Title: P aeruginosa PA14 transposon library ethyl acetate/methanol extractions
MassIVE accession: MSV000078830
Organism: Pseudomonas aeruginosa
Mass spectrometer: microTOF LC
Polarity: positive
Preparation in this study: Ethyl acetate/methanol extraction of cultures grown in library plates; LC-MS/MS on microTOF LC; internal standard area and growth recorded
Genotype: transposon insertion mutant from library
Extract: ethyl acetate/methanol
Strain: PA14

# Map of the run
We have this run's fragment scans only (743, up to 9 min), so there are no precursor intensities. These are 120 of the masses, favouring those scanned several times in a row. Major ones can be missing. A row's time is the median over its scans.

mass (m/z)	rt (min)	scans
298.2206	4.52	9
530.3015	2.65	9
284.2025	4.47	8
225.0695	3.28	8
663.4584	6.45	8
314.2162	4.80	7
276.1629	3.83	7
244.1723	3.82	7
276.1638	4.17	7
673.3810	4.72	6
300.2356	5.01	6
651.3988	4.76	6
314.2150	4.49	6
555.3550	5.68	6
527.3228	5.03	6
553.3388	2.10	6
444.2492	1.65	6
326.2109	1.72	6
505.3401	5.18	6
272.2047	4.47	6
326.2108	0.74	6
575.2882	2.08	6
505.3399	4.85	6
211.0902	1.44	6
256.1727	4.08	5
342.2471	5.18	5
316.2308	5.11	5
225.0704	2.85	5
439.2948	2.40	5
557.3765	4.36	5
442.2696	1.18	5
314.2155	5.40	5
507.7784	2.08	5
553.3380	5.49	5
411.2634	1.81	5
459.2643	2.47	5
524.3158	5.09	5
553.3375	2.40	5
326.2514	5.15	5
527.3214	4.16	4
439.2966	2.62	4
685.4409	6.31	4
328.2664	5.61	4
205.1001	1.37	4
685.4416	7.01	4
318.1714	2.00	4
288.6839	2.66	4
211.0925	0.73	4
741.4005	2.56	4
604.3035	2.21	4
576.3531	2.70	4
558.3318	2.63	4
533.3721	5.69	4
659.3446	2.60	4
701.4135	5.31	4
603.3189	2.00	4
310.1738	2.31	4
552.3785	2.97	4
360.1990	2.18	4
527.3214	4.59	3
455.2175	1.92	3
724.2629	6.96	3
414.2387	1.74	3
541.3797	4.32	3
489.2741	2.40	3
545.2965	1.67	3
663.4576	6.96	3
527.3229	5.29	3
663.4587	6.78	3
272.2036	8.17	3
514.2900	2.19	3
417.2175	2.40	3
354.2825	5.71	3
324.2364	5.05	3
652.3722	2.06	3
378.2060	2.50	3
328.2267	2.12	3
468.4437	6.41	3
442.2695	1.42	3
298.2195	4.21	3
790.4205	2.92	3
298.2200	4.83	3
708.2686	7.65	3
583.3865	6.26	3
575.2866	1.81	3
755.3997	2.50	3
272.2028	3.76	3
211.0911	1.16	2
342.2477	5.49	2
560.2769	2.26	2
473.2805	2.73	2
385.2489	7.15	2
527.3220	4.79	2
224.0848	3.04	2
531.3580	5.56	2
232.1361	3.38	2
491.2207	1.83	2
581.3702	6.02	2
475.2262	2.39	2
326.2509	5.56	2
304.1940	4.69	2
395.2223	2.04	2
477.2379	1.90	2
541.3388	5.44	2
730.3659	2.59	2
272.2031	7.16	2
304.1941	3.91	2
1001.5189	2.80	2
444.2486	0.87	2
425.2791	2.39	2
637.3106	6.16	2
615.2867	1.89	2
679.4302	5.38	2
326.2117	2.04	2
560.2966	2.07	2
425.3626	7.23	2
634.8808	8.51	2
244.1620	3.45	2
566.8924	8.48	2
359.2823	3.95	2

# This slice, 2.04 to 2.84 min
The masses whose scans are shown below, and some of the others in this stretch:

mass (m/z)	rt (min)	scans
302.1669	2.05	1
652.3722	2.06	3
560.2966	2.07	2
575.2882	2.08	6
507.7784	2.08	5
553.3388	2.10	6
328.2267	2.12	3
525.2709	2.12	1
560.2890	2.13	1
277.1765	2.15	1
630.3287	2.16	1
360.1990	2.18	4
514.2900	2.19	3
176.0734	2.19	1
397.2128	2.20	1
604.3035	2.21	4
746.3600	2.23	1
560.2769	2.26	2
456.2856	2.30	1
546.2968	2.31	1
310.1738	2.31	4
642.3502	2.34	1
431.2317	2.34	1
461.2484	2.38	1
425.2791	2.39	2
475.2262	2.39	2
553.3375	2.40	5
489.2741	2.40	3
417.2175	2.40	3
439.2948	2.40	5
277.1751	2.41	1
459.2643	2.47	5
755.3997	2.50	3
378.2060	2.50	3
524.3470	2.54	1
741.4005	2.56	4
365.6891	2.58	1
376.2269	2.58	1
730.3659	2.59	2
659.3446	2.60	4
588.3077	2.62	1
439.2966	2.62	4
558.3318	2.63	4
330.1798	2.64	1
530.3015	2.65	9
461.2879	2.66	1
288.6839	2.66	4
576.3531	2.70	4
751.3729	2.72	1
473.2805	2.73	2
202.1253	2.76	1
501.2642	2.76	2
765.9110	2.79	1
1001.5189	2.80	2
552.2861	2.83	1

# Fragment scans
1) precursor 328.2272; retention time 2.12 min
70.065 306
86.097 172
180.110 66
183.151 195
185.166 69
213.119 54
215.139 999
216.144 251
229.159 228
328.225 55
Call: [M+H]+ of C16H29N3O4; a weak lead is CCC(C)C(NC(=O)C1CCCN1C(=O)C(N)C(C)C)C(=O)O or something close to it. (p = 0.52).
Assigned peaks:
- 70.065 C4H8N+
- 86.097 C5H12N+
- 183.151 C10H19N2O+
- 185.166 C10H21N2O+
- 215.139 C10H19N2O3+
- 328.225 precursor

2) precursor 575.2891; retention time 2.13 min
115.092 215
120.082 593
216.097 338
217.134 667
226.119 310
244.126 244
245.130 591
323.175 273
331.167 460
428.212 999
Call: [M+H]+ of C27H38N6O8; a weak lead is NC(=O)CCC(NC(=O)C1CCCN1C(=O)C1CCCN1C(=O)C(N)Cc1ccccc1)C(=O)NC(CO)C(=O)O or something close to it. This scan alone may not settle the call. (p = 0.53).
Assigned peaks:
- 120.082 C8H10N+
- 216.097 C8H14N3O4+
- 217.134 C13H17N2O+
- 226.119 C10H16N3O3+
- 244.126 C5H18N5O6+
- 323.175 C20H23N2O2+

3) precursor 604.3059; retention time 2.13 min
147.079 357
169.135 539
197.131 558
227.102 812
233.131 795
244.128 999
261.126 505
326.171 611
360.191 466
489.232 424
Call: Likely beta-casochemotide-1, CC(C)C(NC(=O)C1CCCN1C(=O)C(N)Cc1ccc(O)cc1)C(=O)NC(CCC(=O)O)C(=O)N1CCCC1C(=O)O or a close isomer (C29H41N5O9, [M+H]+). (p = 0.71).
Assigned peaks:
- 169.135 C9H17N2O+
- 197.131 C15H17+
- 227.102 C10H15N2O4+
- 233.131 C18H17+
- 244.128 C10H18N3O4+
- 489.232 C24H33N4O7+

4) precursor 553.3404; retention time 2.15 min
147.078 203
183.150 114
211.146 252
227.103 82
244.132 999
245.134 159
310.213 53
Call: [M+H]+ of C26H44N6O7; a weak lead is CC(C)CC(N)C(=O)N1CCCC1C(=O)NC(C(=O)N1CCCC1C(=O)NC(CCC(N)=O)C(=O)O)C(C)C or something close to it. (p = 0.54).
Assigned peaks:
- 147.078 C5H11N2O3+
- 183.150 C10H19N2O+

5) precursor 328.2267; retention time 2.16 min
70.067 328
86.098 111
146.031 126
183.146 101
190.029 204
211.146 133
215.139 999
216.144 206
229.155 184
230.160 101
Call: Ion C16H30N3O4+, likely [M+H]+ of C16H29N3O4; structure open. This scan alone may not settle the call. (p = 0.75).
Possible structures for C16H29N3O4 [M+H]+ (probability):
- Ile-Pro-Val, CCC(C)C(N)C(=O)N1CCCC1C(=O)NC(C(=O)O)C(C)C: 17%
- Leu-Pro-Val, CC(C)CC(N)C(=O)N1CCCC1C(=O)NC(C(=O)O)C(C)C: 9%
- none of these: 74%
Assigned peaks:
- 211.146 C11H19N2O2+
- 215.139 C10H19N2O3+
- 229.155 C11H21N2O3+

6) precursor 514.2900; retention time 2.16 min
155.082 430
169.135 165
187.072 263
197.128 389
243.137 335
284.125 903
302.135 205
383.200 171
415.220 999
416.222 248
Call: Ion C23H40N5O8+, likely [M+H]+ of C23H39N5O8; structure open. This scan alone may not settle the call. (p = 0.75).
Assigned peaks:
- 155.082 C7H11N2O2+
- 169.135 C9H17N2O+
- 187.072 C7H11N2O4+
- 197.128 C10H17N2O2+
- 243.137 C16H19O2+
- 284.125 C12H18N3O5+
- 302.135 C12H20N3O6+
- 415.220 C18H31N4O7+

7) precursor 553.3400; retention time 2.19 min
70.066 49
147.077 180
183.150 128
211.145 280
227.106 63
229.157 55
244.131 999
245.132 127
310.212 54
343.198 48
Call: [M+H]+ of C26H44N6O7; a weak lead is CC(C)CC(N)C(=O)N1CCCC1C(=O)NC(C(=O)N1CCCC1C(=O)NC(CCC(N)=O)C(=O)O)C(C)C or something close to it. (p = 0.54).
Assigned peaks:
- 70.066 C4H8N+
- 147.077 C5H11N2O3+
- 183.150 C10H19N2O+
- 211.145 C11H19N2O2+

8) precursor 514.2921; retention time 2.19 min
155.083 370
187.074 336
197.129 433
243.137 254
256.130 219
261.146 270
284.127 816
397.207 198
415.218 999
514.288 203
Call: Ion C23H40N5O8+, likely [M+H]+ of C23H39N5O8; structure open. This scan alone may not settle the call. (p = 0.85).
Assigned peaks:
- 155.083 C7H11N2O2+
- 197.129 C10H17N2O2+
- 243.137 C16H19O2+
- 284.127 C12H18N3O5+
- 397.207 C18H29N4O6+
- 415.218 C18H31N4O7+
- 514.288 precursor

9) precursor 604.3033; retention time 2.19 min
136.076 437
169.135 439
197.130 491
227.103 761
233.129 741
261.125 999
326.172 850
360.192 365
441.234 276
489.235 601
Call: Likely beta-casochemotide-1, CC(C)C(NC(=O)C1CCCN1C(=O)C(N)Cc1ccc(O)cc1)C(=O)NC(CCC(=O)O)C(=O)N1CCCC1C(=O)O or a close isomer (C29H41N5O9, [M+H]+). (p = 0.74). Class: Polypeptides.
Assigned peaks:
- 136.076 C8H10NO+
- 169.135 C9H17N2O+
- 227.103 C10H15N2O4+
- 233.129 C13H17N2O2+
- 489.235 C24H33N4O7+

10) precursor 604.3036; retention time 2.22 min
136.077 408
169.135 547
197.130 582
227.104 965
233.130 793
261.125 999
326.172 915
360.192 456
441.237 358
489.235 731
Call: Likely beta-casochemotide-1, CC(C)C(NC(=O)C1CCCN1C(=O)C(N)Cc1ccc(O)cc1)C(=O)NC(CCC(=O)O)C(=O)N1CCCC1C(=O)O or a close isomer (C29H41N5O9, [M+H]+). (p = 0.74). Class: Polypeptides.
Assigned peaks:
- 136.077 C8H10NO+
- 169.135 C9H17N2O+
- 197.130 C10H17N2O2+
- 227.104 C10H15N2O4+
- 233.130 C13H17N2O2+
- 489.235 C24H33N4O7+

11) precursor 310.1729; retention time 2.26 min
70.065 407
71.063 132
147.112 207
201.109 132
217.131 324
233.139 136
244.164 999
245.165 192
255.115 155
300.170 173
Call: Ion formula probably C19H21FN3+. This scan alone may not settle the call. Much of the strong signal is not assigned to this ion.

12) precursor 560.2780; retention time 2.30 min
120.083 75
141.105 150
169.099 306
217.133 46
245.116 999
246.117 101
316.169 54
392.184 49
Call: Likely CC(N)C(=O)N1CCCC1C(=O)NC(Cc1ccccc1)C(=O)N1CCCC1C(=O)NC(CCC(=O)O)C(=O)O or a close isomer (C27H37N5O8, [M+H]+). (p = 0.76).
Assigned peaks:
- 169.099 C13H13+
- 217.133 C13H17N2O+

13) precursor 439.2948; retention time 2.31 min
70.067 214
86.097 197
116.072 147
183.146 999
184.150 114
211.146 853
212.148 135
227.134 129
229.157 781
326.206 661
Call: Ion C22H39N4O5+, likely [M+H]+ of C22H38N4O5; structure open. (p = 0.89). Class: Polypeptides. This scan alone may not settle the call.
Possible structures for C22H38N4O5 [M+H]+ (probability):
- CCC(C)C(N)C(=O)N1CCCC1C(=O)NC(CC(C)C)C(=O)N1CCCC1C(=O)O (in silico): 6%
- CC(C)CC(N)C(=O)N1CCCC1C(=O)NC(CC(C)C)C(=O)N1CCCC1C(=O)O (in silico): 5%
- CCC(C)C(NC(=O)C1CCCN1C(=O)C(N)CC(C)C)C(=O)N1CCCC1C(=O)O (in silico): 3%
- none of these: 86%
Assigned peaks:
- 70.067 C4H8N+
- 86.097 C5H12N+
- 116.072 C5H10NO2+
- 227.134 C6H19N4O5+
- 326.206 C16H28N3O4+

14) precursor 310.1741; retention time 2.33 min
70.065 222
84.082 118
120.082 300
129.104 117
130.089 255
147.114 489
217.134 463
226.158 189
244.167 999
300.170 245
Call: Ion formula probably C19H21FN3+. This scan alone may not settle the call. Much of the strong signal is not assigned to this ion.

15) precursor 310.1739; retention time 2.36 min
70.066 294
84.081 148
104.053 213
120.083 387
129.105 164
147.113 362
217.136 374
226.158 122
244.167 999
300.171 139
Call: Ion formula probably C19H21FN3+. This scan alone may not settle the call. Much of the strong signal is not assigned to this ion.

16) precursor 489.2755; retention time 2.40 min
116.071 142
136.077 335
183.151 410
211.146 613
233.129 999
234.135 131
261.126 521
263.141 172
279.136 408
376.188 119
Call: [M+H]+ of C25H36N4O6; a weak lead is CC(C)CC(N)C(=O)N1CCCC1C(=O)NC(Cc1ccc(O)cc1)C(=O)N1CCCC1C(=O)O or something close to it. (p = 0.52). Class: Polypeptides.
Possible structures for C25H36N4O6 [M+H]+ (probability):
- CC(C)CC(N)C(=O)N1CCCC1C(=O)NC(Cc1ccc(O)cc1)C(=O)N1CCCC1C(=O)O: 34%
- CCC(C)C(N)C(=O)N1CCCC1C(=O)NC(Cc1ccc(O)cc1)C(=O)N1CCCC1C(=O)O (in silico): 6%
- none of these: 60%
Assigned peaks:
- 116.071 C5H10NO2+
- 136.077 C8H10NO+
- 183.151 C10H19N2O+
- 233.129 C13H17N2O2+

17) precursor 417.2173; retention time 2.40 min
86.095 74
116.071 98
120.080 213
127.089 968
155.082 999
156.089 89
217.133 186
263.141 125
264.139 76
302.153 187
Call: Ion formula probably C21H29N4O5+. This scan alone may not settle the call. (p = 0.66).
Possible structures for C21H28N4O5 [M+H]+ (probability):
- NC(Cc1ccccc1)C(=O)N1CCCC1C(=O)NCC(=O)N1CCCC1C(=O)O: 20%
- NCC(=O)N1CCCC1C(=O)NC(Cc1ccccc1)C(=O)N1CCCC1C(=O)O (in silico): 4%
- none of these: 76%
Assigned peaks:
- 86.095 C5H12N+
- 116.071 C5H10NO2+
- 120.080 C8H10N+
- 155.082 C7H11N2O2+
- 217.133 C13H17N2O+
- 264.139 C18H18NO+

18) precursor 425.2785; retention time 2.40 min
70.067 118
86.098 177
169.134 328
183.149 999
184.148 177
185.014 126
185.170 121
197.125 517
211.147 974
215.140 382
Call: Ion C21H37N4O5+, likely [M+H]+ of C21H36N4O5; structure open. This scan alone may not settle the call. (p = 0.91).
Possible structures for C21H36N4O5 [M+H]+ (probability):
- CC(C)CC(N)C(=O)N1CCCC1C(=O)NC(C(=O)N1CCCC1C(=O)O)C(C)C (in silico): 13%
- CCC(C)C(N)C(=O)N1CCCC1C(=O)NC(C(=O)N1CCCC1C(=O)O)C(C)C (in silico): 4%
- none of these: 83%
Assigned peaks:
- 86.098 C5H12N+
- 169.134 C9H17N2O+
- 183.149 C10H19N2O+
- 197.125 C5H17N4O4+
- 211.147 C16H19+
- 215.140 C10H19N2O3+

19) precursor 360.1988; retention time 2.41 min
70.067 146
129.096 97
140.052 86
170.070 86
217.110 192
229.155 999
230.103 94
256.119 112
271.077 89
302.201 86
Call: Ion formula probably C16H30N3O4S+. This scan alone may not settle the call. (p = 0.73).
Possible structures for C16H29N3O4S [M+H]+ (probability):
- Met-Pro-Ile, CCC(C)C(NC(=O)C1CCCN1C(=O)C(N)CCSC)C(=O)O: 24%
- Met-Pro-Leu, CSCCC(N)C(=O)N1CCCC1C(=O)NC(CC(C)C)C(=O)O: 7%
- CSCCC(N)C(=O)N1CCC(C(=O)NC(C(=O)O)C(C)C)CC1: 4%
- none of these: 65%
Assigned peaks:
- 140.052 C7H10NS+
- 170.070 C10H8N3+
- 229.155 C11H21N2O3+

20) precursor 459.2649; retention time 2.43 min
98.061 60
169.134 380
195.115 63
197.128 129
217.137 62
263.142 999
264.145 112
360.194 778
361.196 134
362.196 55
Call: Ion formula probably C24H35N4O5+. This scan alone may not settle the call. (p = 0.75).
Assigned peaks:
- 98.061 C5H8NO+
- 169.134 C9H17N2O+
- 197.128 C10H17N2O2+
- 360.194 C19H26N3O4+

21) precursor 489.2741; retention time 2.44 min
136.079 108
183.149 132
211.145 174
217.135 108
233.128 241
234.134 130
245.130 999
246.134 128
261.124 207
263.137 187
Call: [M+H]+ of C25H36N4O6; a weak lead is CC(C)CC(N)C(=O)N1CCCC1C(=O)NC(Cc1ccc(O)cc1)C(=O)N1CCCC1C(=O)O or something close to it. (p = 0.52). Class: Polypeptides. This scan alone may not settle the call.
Possible structures for C25H36N4O6 [M+H]+ (probability):
- CC(C)CC(N)C(=O)N1CCCC1C(=O)NC(Cc1ccc(O)cc1)C(=O)N1CCCC1C(=O)O: 30%
- CCC(C)C(N)C(=O)N1CCCC1C(=O)NC(Cc1ccc(O)cc1)C(=O)N1CCCC1C(=O)O (in silico): 5%
- none of these: 65%
Assigned peaks:
- 183.149 C10H19N2O+
- 211.145 C11H19N2O2+
- 217.135 C13H17N2O+
- 233.128 C13H17N2O2+
- 234.134 C10H20NO5+

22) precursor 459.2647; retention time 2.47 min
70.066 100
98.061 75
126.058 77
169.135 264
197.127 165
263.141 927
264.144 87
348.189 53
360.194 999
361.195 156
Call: Ion formula probably C24H35N4O5+. This scan alone may not settle the call. (p = 0.73).
Assigned peaks:
- 70.066 C4H8N+
- 98.061 C5H8NO+
- 169.135 C9H17N2O+
- 197.127 C10H17N2O2+
- 348.189 C18H26N3O4+
- 360.194 C19H26N3O4+

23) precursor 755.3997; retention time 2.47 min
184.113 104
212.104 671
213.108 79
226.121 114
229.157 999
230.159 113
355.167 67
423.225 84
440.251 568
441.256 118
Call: Ion C33H55N8O12+, likely [M+H]+ of C33H54N8O12; structure open. This scan alone may not settle the call. (p = 0.74).
Assigned peaks:
- 184.113 C13H14N+
- 212.104 C9H14N3O3+

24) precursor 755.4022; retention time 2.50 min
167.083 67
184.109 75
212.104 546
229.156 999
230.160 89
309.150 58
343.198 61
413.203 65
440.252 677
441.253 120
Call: Ion C33H55N8O12+, likely [M+H]+ of C33H54N8O12; structure open. This scan alone may not settle the call. (p = 0.83).
Assigned peaks:
- 167.083 C8H11N2O2+
- 184.109 C8H14N3O2+

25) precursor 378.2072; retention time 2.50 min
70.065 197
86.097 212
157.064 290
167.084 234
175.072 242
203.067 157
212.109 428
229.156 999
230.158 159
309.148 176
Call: Ion formula probably C16H32N3O5S+. Another ion of the same compound would help confirm this. (p = 0.53).
Assigned peaks:
- 70.065 C4H8N+
- 86.097 C5H12N+
- 175.072 C6H11N2O4+
- 203.067 C7H11N2O5+
- 229.156 C11H21N2O3+
- 309.148 C12H25N2O5S+

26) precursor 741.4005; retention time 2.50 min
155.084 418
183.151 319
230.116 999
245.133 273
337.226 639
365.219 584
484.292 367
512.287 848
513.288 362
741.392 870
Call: [M+H]+ of C36H52N8O9; a weak lead is CCC(C)C(NC(=O)C1CCCN1C(=O)CNC(=O)C1CCCN1C(=O)C(N)Cc1ccccc1)C(=O)N1CCCC1C(=O)NC(CC(N)=O)C(=O)O or something close to it. (p = 0.63).
Assigned peaks:
- 155.084 C12H11+
- 183.151 C10H19N2O+
- 741.392 precursor

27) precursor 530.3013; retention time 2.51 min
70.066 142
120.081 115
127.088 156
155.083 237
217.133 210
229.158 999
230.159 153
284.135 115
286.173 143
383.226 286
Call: [M+H]+ of C27H39N5O6; a weak lead is CCC(C)C(NC(=O)C1CCCN1C(=O)CNC(=O)C1CCCN1C(=O)C(N)Cc1ccccc1)C(=O)O or something close to it. (p = 0.52).
Possible structures for C27H39N5O6 [M+H]+ (probability):
- CCC(C)C(NC(=O)C1CCCN1C(=O)CNC(=O)C1CCCN1C(=O)C(N)Cc1ccccc1)C(=O)O: 36%
- CC(C)CC(NC(=O)C1CCCN1C(=O)CNC(=O)C1CCCN1C(=O)C(N)Cc1ccccc1)C(=O)O (in silico): 8%
- CCC(C)C(NC(=O)C1CCCN1C(=O)C(Cc1ccccc1)NC(=O)C1CCCN1C(=O)CN)C(=O)O: 4%
- none of these: 52%
Assigned peaks:
- 70.066 C4H8N+
- 120.081 C8H10N+
- 127.088 C6H11N2O+
- 155.083 C7H11N2O2+
- 217.133 C13H17N2O+
- 229.158 C16H21O+
- 284.135 C11H18N5O4+

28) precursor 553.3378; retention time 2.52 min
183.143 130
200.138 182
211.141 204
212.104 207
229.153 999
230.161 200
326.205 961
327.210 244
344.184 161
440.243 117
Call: [M+H]+ of C26H44N6O7; a weak lead is CCC(C)C(NC(=O)C(N)CC(N)=O)C(=O)N1CCCC1C(=O)N1CCCC1C(=O)NC(CC(C)C)C(=O)O or something close to it. (p = 0.52). Class: Polypeptides. This scan alone may not settle the call.
Possible structures for C26H44N6O7 [M+H]+ (probability):
- CCC(C)C(NC(=O)C(N)CC(N)=O)C(=O)N1CCCC1C(=O)N1CCCC1C(=O)NC(CC(C)C)C(=O)O: 28%
- CCC(C)C(NC(=O)C1CCCN1C(=O)C1CCCN1C(=O)C(NC(=O)C(N)CC(N)=O)C(C)CC)C(=O)O (in silico): 8%
- none of these: 64%
Assigned peaks:
- 211.141 C6H19N4O4+
- 212.104 C9H14N3O3+
- 229.153 C11H21N2O3+
- 230.161 C9H20N5O2+

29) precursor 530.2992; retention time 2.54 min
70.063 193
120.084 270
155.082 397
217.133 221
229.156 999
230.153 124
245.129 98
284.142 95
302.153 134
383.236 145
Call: [M+H]+ of C27H39N5O6; a weak lead is CCC(C)C(NC(=O)C1CCCN1C(=O)CNC(=O)C1CCCN1C(=O)C(N)Cc1ccccc1)C(=O)O or something close to it. (p = 0.52). Class: Polypeptides.
Possible structures for C27H39N5O6 [M+H]+ (probability):
- CCC(C)C(NC(=O)C1CCCN1C(=O)CNC(=O)C1CCCN1C(=O)C(N)Cc1ccccc1)C(=O)O: 36%
- CC(C)CC(NC(=O)C1CCCN1C(=O)CNC(=O)C1CCCN1C(=O)C(N)Cc1ccccc1)C(=O)O (in silico): 8%
- CCC(C)C(NC(=O)C1CCCN1C(=O)C(Cc1ccccc1)NC(=O)C1CCCN1C(=O)CN)C(=O)O: 4%
- none of these: 52%
Assigned peaks:
- 155.082 C7H11N2O2+
- 217.133 C13H17N2O+
- 229.156 C11H21N2O3+
- 230.153 C15H20NO+
- 245.129 C14H17N2O2+
- 302.153 C16H20N3O3+

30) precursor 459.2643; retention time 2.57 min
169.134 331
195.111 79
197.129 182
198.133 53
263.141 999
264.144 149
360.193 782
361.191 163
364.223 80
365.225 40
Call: Ion formula probably C24H35N4O5+. This scan alone may not settle the call. (p = 0.71).
Possible structures for C24H34N4O5 [M+H]+ (probability):
- CC(C)C(N)C(=O)N1CCCC1C(=O)N1CCCC1C(=O)NC(Cc1ccccc1)C(=O)O (in silico): 7%
- CC(C)C(NC(=O)C1CCCN1)C(=O)N1CCCC1C(=O)NC(Cc1ccccc1)C(=O)O (in silico): 3%
- none of these: 90%
Assigned peaks:
- 169.134 C9H17N2O+
- 195.111 C10H15N2O2+
- 197.129 C10H17N2O2+
- 360.193 C19H26N3O4+
- 364.223 C19H30N3O4+

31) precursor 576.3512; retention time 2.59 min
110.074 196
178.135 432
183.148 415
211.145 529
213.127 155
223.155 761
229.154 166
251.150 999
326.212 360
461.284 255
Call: Ion C28H46N7O6+, likely [M+H]+ of C28H45N7O6; structure open. (p = 0.92).
Possible structures for C28H45N7O6 [M+H]+ (probability):
- CC(C)CC(NC(=O)C1CCCN1C(=O)C(CC(C)C)NC(=O)C(N)Cc1cnc[nH]1)C(=O)N1CCCC1C(=O)O: 13%
- CCC(C)C(NC(=O)C1CCCN1C(=O)C(NC(=O)C(N)Cc1cnc[nH]1)C(C)CC)C(=O)N1CCCC1C(=O)O (in silico): 4%
- CCC(C)C(NC(=O)C(N)Cc1cnc[nH]1)C(=O)N1CCCC1C(=O)NC(CC(C)C)C(=O)N1CCCC1C(=O)O (in silico): 3%
- none of these: 80%
Assigned peaks:
- 211.145 C11H19N2O2+
- 213.127 C15H17O+
- 229.154 C11H21N2O3+
- 461.284 C23H37N6O4+

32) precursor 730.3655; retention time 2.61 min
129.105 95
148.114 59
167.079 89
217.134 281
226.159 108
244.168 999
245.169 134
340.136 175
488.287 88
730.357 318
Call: Ion C35H52N7O8S+, likely [M+H]+ of C35H51N7O8S; structure open. (p = 0.95). Class: Polypeptides.
Possible structures for C35H51N7O8S [M+H]+ (probability):
- CSCCC(NC(=O)C1CCC(=O)N1)C(=O)N1CCCC1C(=O)NC(Cc1ccccc1)C(=O)N1CCCC1C(=O)NC(CCCCN)C(=O)O (in silico): 22%
- none of these: 78%
Assigned peaks:
- 148.114 C7H18NS+
- 217.134 C13H17N2O+
- 226.159 C16H20N+
- 730.357 precursor

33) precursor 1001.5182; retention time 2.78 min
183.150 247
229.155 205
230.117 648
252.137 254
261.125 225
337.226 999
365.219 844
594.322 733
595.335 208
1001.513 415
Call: Ion C50H69N10O12+, likely [M+H]+ of C50H68N10O12; structure open. (p = 0.96).
Possible structures for C50H68N10O12 [M+H]+ (probability):
- CCC(C)C(NC(=O)C1CCCN1C(=O)CNC(=O)C1CCCN1C(=O)C(Cc1ccccc1)NC(=O)C1CCCN1C(=O)C(N)Cc1ccc(O)cc1)C(=O)N1CCCC1C(=O)NC(CC(N)=O)C(=O)O: 48%
- none of these: 52%
Assigned peaks:
- 183.150 C10H19N2O+
- 229.155 C11H21N2O3+
- 1001.513 precursor

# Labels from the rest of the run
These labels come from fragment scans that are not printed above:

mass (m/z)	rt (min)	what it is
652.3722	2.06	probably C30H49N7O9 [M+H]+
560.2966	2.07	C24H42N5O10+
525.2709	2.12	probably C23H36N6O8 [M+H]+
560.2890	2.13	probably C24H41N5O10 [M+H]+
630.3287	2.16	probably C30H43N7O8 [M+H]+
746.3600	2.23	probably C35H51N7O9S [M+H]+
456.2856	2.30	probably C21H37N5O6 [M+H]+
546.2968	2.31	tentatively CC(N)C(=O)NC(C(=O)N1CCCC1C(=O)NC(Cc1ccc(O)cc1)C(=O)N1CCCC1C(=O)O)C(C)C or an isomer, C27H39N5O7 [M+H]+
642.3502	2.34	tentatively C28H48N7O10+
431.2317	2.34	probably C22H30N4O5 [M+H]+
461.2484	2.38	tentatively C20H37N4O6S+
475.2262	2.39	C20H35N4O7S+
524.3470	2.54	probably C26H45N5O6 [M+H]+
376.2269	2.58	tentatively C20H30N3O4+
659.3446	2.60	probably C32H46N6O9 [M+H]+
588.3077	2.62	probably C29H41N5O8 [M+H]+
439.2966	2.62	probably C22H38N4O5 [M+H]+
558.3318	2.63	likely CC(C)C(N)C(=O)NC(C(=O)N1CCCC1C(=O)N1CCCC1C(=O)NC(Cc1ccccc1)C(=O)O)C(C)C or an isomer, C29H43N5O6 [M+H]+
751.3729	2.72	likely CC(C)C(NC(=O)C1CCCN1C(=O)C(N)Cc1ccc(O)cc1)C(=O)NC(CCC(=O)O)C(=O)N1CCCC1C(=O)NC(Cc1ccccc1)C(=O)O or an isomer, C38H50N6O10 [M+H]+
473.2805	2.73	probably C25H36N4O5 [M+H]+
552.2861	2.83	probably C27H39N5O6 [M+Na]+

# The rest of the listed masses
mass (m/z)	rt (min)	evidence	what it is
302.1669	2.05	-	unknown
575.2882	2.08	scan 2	tentatively NC(=O)CCC(NC(=O)C1CCCN1C(=O)C1CCCN1C(=O)C(N)Cc1ccccc1)C(=O)NC(CO)C(=O)O or an isomer, C27H38N6O8 [M+H]+
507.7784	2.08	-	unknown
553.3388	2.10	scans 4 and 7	tentatively CC(C)CC(N)C(=O)N1CCCC1C(=O)NC(C(=O)N1CCCC1C(=O)NC(CCC(N)=O)C(=O)O)C(C)C or an isomer, C26H44N6O7 [M+H]+
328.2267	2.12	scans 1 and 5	tentatively CCC(C)C(NC(=O)C1CCCN1C(=O)C(N)C(C)C)C(=O)O or an isomer, C16H29N3O4 [M+H]+
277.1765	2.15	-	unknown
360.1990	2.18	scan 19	tentatively C16H30N3O4S+
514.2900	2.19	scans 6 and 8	probably C23H39N5O8 [M+H]+
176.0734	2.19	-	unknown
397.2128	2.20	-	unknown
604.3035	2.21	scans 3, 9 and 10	likely beta-casochemotide-1 or an isomer, C29H41N5O9 [M+H]+
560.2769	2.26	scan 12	likely CC(N)C(=O)N1CCCC1C(=O)NC(Cc1ccccc1)C(=O)N1CCCC1C(=O)NC(CCC(=O)O)C(=O)O or an isomer, C27H37N5O8 [M+H]+
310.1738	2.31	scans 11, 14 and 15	tentatively C19H21FN3+ (the spectrum may be mixed)
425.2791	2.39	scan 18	probably C21H36N4O5 [M+H]+
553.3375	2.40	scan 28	tentatively CCC(C)C(NC(=O)C(N)CC(N)=O)C(=O)N1CCCC1C(=O)N1CCCC1C(=O)NC(CC(C)C)C(=O)O or an isomer, C26H44N6O7 [M+H]+
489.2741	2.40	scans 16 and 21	tentatively CC(C)CC(N)C(=O)N1CCCC1C(=O)NC(Cc1ccc(O)cc1)C(=O)N1CCCC1C(=O)O or an isomer, C25H36N4O6 [M+H]+
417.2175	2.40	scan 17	tentatively C21H29N4O5+
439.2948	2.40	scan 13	probably C22H38N4O5 [M+H]+
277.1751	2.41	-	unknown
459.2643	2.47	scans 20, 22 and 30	tentatively C24H35N4O5+
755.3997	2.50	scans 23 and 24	probably C33H54N8O12 [M+H]+
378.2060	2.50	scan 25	tentatively C16H32N3O5S+
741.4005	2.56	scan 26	tentatively CCC(C)C(NC(=O)C1CCCN1C(=O)CNC(=O)C1CCCN1C(=O)C(N)Cc1ccccc1)C(=O)N1CCCC1C(=O)NC(CC(N)=O)C(=O)O or an isomer, C36H52N8O9 [M+H]+
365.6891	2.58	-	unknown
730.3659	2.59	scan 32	probably C35H51N7O8S [M+H]+
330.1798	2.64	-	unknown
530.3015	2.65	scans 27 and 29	tentatively CCC(C)C(NC(=O)C1CCCN1C(=O)CNC(=O)C1CCCN1C(=O)C(N)Cc1ccccc1)C(=O)O or an isomer, C27H39N5O6 [M+H]+
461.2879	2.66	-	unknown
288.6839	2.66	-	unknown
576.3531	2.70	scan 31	probably C28H45N7O6 [M+H]+
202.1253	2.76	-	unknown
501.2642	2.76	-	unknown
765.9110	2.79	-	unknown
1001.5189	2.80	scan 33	probably C50H68N10O12 [M+H]+